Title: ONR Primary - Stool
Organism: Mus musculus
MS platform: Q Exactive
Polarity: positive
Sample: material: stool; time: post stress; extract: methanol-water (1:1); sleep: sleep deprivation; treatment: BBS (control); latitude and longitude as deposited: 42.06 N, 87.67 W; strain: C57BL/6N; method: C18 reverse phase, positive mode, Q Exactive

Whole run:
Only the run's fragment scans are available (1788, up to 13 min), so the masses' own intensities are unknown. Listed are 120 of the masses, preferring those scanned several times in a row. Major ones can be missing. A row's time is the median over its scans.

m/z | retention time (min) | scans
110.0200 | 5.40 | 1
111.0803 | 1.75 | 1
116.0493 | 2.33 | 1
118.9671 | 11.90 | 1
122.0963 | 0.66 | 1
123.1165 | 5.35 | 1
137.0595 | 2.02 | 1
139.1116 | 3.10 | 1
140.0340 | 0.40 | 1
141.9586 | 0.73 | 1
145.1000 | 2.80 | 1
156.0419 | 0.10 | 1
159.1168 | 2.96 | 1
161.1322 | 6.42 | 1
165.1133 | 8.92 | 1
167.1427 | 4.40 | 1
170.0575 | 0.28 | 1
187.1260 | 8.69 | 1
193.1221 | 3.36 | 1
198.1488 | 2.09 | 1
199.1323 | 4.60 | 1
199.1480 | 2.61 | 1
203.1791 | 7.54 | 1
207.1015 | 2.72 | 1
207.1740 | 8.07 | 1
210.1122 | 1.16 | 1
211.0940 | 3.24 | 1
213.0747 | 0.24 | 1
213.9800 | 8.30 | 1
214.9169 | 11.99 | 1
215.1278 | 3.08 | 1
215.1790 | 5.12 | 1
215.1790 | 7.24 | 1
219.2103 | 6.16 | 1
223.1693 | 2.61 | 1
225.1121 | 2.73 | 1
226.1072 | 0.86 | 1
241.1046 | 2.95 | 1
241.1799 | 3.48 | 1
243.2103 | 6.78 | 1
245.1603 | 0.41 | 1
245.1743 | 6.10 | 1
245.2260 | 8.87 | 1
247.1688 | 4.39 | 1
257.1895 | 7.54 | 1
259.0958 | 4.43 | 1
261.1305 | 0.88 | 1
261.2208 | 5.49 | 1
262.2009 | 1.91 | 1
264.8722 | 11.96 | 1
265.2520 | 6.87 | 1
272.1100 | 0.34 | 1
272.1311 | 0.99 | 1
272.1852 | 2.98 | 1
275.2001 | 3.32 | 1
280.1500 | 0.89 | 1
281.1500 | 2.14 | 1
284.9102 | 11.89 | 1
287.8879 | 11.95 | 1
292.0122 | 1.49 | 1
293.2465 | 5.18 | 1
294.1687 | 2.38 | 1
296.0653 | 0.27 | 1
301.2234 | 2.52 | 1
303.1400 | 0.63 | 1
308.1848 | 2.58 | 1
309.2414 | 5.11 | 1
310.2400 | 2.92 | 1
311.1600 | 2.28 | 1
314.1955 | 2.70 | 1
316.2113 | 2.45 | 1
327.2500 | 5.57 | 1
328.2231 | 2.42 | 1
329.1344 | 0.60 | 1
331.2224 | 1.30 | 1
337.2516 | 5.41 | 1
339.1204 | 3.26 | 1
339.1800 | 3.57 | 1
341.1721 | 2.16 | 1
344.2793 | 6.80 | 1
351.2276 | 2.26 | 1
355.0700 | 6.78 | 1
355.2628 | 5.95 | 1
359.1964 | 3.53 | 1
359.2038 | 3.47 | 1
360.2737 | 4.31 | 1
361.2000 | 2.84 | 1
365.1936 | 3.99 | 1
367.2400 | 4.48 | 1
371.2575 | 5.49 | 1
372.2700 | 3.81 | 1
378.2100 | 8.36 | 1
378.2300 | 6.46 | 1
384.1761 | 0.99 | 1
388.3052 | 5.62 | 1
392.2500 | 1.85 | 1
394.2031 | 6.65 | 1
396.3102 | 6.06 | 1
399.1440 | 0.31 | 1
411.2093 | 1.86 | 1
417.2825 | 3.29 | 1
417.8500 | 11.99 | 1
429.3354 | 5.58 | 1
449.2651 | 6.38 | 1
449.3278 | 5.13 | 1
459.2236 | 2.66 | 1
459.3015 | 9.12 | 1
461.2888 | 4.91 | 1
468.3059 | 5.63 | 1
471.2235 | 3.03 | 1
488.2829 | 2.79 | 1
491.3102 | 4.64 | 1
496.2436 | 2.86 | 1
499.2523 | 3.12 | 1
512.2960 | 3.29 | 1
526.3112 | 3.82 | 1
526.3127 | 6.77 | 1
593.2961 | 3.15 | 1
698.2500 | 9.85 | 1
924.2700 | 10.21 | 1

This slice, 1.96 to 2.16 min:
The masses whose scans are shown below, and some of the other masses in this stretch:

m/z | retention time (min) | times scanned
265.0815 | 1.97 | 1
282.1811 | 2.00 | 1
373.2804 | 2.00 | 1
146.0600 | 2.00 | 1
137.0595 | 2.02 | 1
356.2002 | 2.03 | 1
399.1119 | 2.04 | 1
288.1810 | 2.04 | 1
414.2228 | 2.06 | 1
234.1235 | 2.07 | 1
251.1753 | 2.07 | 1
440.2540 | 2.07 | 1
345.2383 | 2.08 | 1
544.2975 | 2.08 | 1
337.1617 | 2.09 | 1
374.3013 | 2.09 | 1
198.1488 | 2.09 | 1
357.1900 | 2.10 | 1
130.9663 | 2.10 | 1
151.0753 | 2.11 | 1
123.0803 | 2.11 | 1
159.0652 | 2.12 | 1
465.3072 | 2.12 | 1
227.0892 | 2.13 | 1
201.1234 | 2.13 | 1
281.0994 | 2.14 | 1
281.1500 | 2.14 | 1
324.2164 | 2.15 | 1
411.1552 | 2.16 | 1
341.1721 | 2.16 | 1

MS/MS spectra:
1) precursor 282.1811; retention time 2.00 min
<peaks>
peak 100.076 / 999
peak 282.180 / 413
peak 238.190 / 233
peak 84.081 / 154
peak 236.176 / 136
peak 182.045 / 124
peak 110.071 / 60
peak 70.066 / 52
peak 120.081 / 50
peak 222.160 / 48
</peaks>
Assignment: Composition C14H24N3O3+; not identified further. (p = 0.98).
Peaks: 282.180 precursor; 238.190 C13H24N3O+ (loss of CO2); 236.176 C13H22N3O+ (loss of CH2O2); 222.160 C12H20N3O+ (loss of C2H4O2); 120.081 C8H10N+; 110.071 C5H8N3+; 100.076 C5H10NO+; 84.081 C5H10N+; 70.066 C4H8N+

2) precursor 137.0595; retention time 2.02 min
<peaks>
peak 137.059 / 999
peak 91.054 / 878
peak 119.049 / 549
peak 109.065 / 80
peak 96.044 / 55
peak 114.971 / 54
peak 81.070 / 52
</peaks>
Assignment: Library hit: Phenylacetic acid; C8H8O2; [M+H]+; O=C(O)Cc1ccccc1.
Peaks: 137.059 precursor; 119.049 C8H7O+ (loss of H2O); 109.065 C7H9O+ (loss of CO); 91.054 C7H7+ benzyl/tropylium; 81.070 C6H9+ (loss of C2O2)

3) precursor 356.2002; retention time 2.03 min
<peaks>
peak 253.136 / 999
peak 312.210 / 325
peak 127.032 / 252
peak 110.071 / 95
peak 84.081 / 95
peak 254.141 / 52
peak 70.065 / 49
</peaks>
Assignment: Mass differences fit CO2 to 312.210. Fragments with one fitting formula: 110.071 C5H8N3+, 84.081 C5H10N+. Formula candidates: C17H30N3O3S+, score 0.12. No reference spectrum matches.

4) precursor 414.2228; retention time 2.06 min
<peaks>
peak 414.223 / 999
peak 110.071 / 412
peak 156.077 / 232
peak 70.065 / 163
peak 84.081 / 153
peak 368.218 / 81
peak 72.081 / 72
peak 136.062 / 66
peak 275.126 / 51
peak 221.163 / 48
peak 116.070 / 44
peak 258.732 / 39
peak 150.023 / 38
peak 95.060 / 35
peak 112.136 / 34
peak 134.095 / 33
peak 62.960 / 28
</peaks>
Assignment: Ion C19H32N3O7+, likely [M+H]+ of C19H31N3O7; structure open. (p = 0.78). Likely class: Carboxylic acids and derivatives. This scan alone may not settle the call.
Peaks: 414.223 precursor; 368.218 C18H30N3O5+ (loss of CH2O2); 275.126 C16H19O4+; 156.077 C6H10N3O2+; 116.070 C5H10NO2+; 110.071 C5H8N3+; 95.060 C5H7N2+; 84.081 C5H10N+; 72.081 C4H10N+; 70.065 C4H8N+

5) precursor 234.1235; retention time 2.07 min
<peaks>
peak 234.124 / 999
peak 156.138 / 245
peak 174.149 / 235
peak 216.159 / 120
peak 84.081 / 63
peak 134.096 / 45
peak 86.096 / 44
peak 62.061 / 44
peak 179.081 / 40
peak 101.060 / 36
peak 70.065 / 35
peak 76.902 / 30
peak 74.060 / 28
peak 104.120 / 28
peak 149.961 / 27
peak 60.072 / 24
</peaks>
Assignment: Composition C12H16N3O2+; not identified further. This scan alone may not settle the call.

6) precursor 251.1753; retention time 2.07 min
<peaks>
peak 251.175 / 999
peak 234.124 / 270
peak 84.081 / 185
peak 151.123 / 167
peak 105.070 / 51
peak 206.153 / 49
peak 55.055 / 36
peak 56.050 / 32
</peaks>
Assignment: Best ion formula, uncertain: C14H23N2O2+. This scan alone may not settle the call. (p = 0.87).
Peaks: 251.175 precursor; 206.153 C13H20NO+ (loss of CH3NO); 151.123 C9H15N2+; 105.070 C8H9+; 84.081 C5H10N+; 56.050 C3H6N+; 55.055 C4H7+
Chance of each structure for C14H24N2O3 [M+H-H2O]+: tert-butyl 3-(cyclopropylcarbamoyl)piperidine-1-carboxylate, CC(C)(C)OC(=O)N1CCCC(C(=O)NC2CC2)C1 0.13; none of these 0.87

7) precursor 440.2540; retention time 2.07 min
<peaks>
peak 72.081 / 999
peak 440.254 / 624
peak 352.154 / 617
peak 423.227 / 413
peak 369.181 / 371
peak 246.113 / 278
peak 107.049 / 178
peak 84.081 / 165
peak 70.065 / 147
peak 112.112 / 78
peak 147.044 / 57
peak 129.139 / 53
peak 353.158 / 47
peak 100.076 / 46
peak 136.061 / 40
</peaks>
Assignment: The ion is best explained as C25H34N3O4+.
Peaks: 440.254 precursor; 423.227 C25H31N2O4+ (loss of NH3); 369.181 C21H25N2O4+ (loss of C4H9N); 352.154 C21H22NO4+ (loss of C4H12N2); 246.113 C14H16NO3+; 147.044 C9H7O2+; 129.139 C7H17N2+; 112.112 C7H14N+; 107.049 C7H7O+; 100.076 C5H10NO+; 84.081 C5H10N+; 72.081 C4H10N+; 70.065 C4H8N+

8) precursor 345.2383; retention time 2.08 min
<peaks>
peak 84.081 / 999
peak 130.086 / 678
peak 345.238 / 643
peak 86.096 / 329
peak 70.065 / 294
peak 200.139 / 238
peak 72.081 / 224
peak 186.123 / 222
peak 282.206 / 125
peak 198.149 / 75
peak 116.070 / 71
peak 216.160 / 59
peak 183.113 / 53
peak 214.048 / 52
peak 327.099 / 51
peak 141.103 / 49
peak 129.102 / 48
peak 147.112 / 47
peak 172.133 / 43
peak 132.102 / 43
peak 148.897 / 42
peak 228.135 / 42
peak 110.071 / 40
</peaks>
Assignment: Ion C17H33N2O5+, likely [M+H]+ of C17H32N2O5; structure open. (p = 0.79).
Peaks: 345.238 precursor; 282.206 C16H28NO3+ (loss of CH5NO2); 216.160 C11H22NO3+; 198.149 C11H20NO2+; 183.113 C9H15N2O2+; 172.133 C9H18NO2+; 147.112 C6H15N2O2+; 141.103 C7H13N2O+; 132.102 C6H14NO2+; 130.086 C6H12NO2+; 129.102 C6H13N2O+; 116.070 C5H10NO2+; 86.096 C5H12N+; 84.081 C5H10N+; 72.081 C4H10N+; 70.065 C4H8N+
Chance of each structure for C17H32N2O5 [M+H]+: NCCCCC(NC(=O)CCCCCCCCCC(=O)O)C(=O)O (in silico) 0.15; none of these 0.85

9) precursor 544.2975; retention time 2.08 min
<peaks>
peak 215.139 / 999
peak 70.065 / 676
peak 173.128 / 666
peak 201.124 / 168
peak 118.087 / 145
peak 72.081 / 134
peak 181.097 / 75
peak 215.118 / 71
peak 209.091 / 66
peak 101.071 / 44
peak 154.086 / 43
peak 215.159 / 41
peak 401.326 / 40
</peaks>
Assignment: Fragments with one fitting formula: 173.128 C8H17N2O2+, 118.087 C5H12NO2+, 72.081 C4H10N+, 70.065 C4H8N+. Commonly read as 70.065 (proline immonium), though other structures fit. No formula scored well. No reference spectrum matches.

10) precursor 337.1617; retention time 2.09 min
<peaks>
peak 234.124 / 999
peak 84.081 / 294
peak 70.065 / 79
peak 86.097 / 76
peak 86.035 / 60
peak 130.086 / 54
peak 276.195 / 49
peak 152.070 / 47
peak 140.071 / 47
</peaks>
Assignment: Best ion formula, uncertain: C14H21N6O4+. Another ion of the same compound would help confirm this. (p = 0.63).
Peaks: 234.124 C12H16N3O2+; 152.070 C8H10NO2+; 140.071 C7H10NO2+; 130.086 C6H12NO2+; 86.097 C5H12N+; 84.081 C5H10N+; 70.065 C4H8N+

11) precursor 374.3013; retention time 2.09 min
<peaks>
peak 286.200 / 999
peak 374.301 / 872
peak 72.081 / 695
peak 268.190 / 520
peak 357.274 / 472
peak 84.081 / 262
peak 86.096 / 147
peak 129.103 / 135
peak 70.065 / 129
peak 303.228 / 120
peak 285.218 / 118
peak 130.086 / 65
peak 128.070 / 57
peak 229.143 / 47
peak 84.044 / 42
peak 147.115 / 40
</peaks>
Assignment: Ion C19H40N3O4+, likely [M+H]+ of C19H39N3O4; structure open. (p = 0.80).
Peaks: 374.301 precursor; 357.274 C19H37N2O4+ (loss of NH3); 303.228 C15H31N2O4+ (loss of C4H9N); 286.200 C15H28NO4+ (loss of C4H12N2); 229.143 C12H21O4+; 130.086 C6H12NO2+; 129.103 C6H13N2O+; 128.070 C6H10NO2+; 86.096 C5H12N+; 84.081 C5H10N+; 84.044 C4H6NO+; 72.081 C4H10N+; 70.065 C4H8N+
Chance of each structure for C19H39N3O4 [M+H]+: NCCCCNCCCNC(=O)CCCCCCCC(=O)OCCCO (in silico) 0.09; NCCCCNCCCNC(=O)CC(O)CCCCCCCCC(=O)O (in silico) 0.04; none of these 0.87

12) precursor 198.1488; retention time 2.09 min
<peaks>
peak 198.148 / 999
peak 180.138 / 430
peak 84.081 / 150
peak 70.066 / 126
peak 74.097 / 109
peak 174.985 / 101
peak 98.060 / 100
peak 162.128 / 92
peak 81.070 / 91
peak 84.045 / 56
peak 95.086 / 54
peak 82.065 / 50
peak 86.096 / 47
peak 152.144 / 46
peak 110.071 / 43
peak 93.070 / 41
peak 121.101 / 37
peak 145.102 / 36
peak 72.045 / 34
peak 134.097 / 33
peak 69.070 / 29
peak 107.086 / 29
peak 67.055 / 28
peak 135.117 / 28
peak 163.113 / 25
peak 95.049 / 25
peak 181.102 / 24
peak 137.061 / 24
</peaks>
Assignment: Composition C11H20NO2+; not identified further. (p = 0.98).
Peaks: 198.148 precursor; 180.138 C11H18NO+ (loss of H2O); 163.113 C11H15O+ (loss of H2O + NH3); 162.128 C11H16N+ (loss of 2 H2O); 152.144 C10H18N+ (loss of CH2O2); 145.102 C11H13+ (loss of 2 H2O + NH3); 135.117 C10H15+ (loss of CH5NO2); 134.097 C9H12N+; 121.101 C9H13+ (loss of C2H7NO2); 107.086 C8H11+ (loss of C3H9NO2); 98.060 C5H8NO+; 95.086 C7H11+; 95.049 C6H7O+; 93.070 C7H9+; 86.096 C5H12N+; 84.081 C5H10N+; 84.045 C4H6NO+; 82.065 C5H8N+; 81.070 C6H9+; 74.097 C4H12N+; 72.045 C3H6NO+; 70.066 C4H8N+; 69.070 C5H9+; 67.055 C5H7+

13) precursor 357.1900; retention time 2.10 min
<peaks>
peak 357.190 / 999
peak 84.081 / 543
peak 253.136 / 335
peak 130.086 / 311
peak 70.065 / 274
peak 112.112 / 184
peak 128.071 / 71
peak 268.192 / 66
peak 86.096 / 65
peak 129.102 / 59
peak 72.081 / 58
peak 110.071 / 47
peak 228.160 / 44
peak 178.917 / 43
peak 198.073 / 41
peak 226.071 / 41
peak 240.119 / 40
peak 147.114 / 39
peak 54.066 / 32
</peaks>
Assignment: Fragments with one fitting formula: 130.086 C6H12NO2+, 129.102 C6H13N2O+, 128.071 C6H10NO2+, 112.112 C7H14N+, 110.071 C5H8N3+, 86.096 C5H12N+, 84.081 C5H10N+, 72.081 C4H10N+, 70.065 C4H8N+. Commonly read as 84.081 (lysine or pipecolate immonium), 70.065 (proline immonium), though other structures fit. No formula scored well. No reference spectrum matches.

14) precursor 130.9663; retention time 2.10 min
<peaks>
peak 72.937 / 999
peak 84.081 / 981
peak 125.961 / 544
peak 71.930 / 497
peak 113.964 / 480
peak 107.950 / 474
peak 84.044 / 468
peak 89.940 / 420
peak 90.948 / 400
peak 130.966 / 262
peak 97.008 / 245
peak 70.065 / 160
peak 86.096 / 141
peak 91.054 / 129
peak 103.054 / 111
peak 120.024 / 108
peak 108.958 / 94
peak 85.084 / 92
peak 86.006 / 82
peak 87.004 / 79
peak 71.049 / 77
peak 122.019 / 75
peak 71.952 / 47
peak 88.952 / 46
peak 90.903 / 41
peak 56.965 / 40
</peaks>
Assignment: Likely inorganic or metal-containing ion. (p = 0.80)

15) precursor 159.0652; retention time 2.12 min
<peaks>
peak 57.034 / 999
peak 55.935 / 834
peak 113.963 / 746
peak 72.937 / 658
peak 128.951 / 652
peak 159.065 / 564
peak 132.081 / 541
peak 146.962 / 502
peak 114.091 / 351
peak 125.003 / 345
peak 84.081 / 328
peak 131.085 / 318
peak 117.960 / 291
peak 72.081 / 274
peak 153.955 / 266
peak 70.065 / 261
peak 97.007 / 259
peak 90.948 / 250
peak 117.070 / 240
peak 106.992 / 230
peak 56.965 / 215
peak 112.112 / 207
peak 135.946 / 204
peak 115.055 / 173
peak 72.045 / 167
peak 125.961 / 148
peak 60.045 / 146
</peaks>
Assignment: Fragments with one fitting formula: 57.034 C3H5O+. No formula scored well. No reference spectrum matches.

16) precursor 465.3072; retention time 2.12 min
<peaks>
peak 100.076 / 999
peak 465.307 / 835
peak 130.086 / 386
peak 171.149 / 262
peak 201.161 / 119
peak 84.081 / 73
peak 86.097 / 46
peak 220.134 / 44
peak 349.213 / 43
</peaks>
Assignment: Best ion formula, uncertain: C24H41N4O5+. This scan alone may not settle the call. (p = 0.72).
Peaks: 465.307 precursor; 349.213 C19H29N2O4+; 171.149 C9H19N2O+; 130.086 C6H12NO2+; 100.076 C5H10NO+; 86.097 C5H12N+; 84.081 C5H10N+

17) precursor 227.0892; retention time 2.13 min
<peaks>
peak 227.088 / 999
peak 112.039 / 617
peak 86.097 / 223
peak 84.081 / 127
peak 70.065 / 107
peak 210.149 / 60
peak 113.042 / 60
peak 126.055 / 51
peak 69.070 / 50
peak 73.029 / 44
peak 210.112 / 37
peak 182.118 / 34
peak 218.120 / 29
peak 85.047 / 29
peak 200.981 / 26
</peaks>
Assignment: Fragments with one fitting formula: 84.081 C5H10N+, 73.029 C3H5O2+, 70.065 C4H8N+, 69.070 C5H9+. Commonly read as 84.081 (lysine or pipecolate immonium), 70.065 (proline immonium), though other structures fit. No formula scored well. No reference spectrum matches.

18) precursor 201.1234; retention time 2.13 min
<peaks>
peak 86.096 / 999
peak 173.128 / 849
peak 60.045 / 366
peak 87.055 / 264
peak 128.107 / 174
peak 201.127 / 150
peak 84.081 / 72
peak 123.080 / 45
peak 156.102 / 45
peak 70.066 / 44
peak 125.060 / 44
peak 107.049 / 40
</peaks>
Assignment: Ion C9H17N2O3+, likely [M+H]+ of C9H16N2O3; structure open. (p = 0.85). Likely class: Carboxylic acids and derivatives.
Peaks: 173.128 C8H17N2O2+ (loss of CO); 156.102 C8H14NO2+ (loss of CH3NO); 128.107 C7H14NO+ (loss of C2H3NO2); 125.060 C7H9O2+ (loss of C2H8N2O); 123.080 C8H11O+ (loss of CH6N2O2); 107.049 C7H7O+; 87.055 C3H7N2O+; 86.096 C5H12N+; 84.081 C5H10N+; 70.066 C4H8N+; 60.045 C2H6NO+
Chance of each structure for C9H16N2O3 [M+H]+: Cyclo-(Ile-Ser), CCC(C)C1NC(=O)C(CO)NC1=O 0.29; CC(C)CC1N=C(O)C(CO)N=C1O 0.19; none of these 0.52

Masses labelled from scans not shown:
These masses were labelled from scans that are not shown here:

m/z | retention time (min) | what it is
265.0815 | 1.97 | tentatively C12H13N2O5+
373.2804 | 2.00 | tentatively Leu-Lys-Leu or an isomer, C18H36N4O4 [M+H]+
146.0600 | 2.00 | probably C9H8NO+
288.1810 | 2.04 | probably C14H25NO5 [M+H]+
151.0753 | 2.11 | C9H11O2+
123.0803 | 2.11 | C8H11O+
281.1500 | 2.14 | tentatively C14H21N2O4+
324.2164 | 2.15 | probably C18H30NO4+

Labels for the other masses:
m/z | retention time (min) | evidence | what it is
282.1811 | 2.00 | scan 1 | C14H24N3O3+
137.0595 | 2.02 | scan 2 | putatively Phenylacetic acid, C8H8O2 [M+H]+
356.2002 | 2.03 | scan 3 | unknown
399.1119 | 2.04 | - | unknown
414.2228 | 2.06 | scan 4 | probably C19H31N3O7 [M+H]+
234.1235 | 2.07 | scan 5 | probably C12H16N3O2+
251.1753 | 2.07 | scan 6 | tentatively C14H23N2O2+
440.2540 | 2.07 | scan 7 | C25H34N3O4+
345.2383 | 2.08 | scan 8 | probably C17H32N2O5 [M+H]+
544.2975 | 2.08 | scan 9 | unknown
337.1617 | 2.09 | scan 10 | tentatively C14H21N6O4+
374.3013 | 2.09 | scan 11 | probably C19H39N3O4 [M+H]+
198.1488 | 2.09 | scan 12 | C11H20NO2+
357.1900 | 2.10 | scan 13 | unknown
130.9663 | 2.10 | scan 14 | probably an inorganic or metal-containing ion
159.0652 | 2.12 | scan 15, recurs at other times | unknown (perhaps background, or a peak's tail)
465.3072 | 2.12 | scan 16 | tentatively C24H41N4O5+
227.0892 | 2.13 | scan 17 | unknown
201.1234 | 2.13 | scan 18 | probably C9H16N2O3 [M+H]+
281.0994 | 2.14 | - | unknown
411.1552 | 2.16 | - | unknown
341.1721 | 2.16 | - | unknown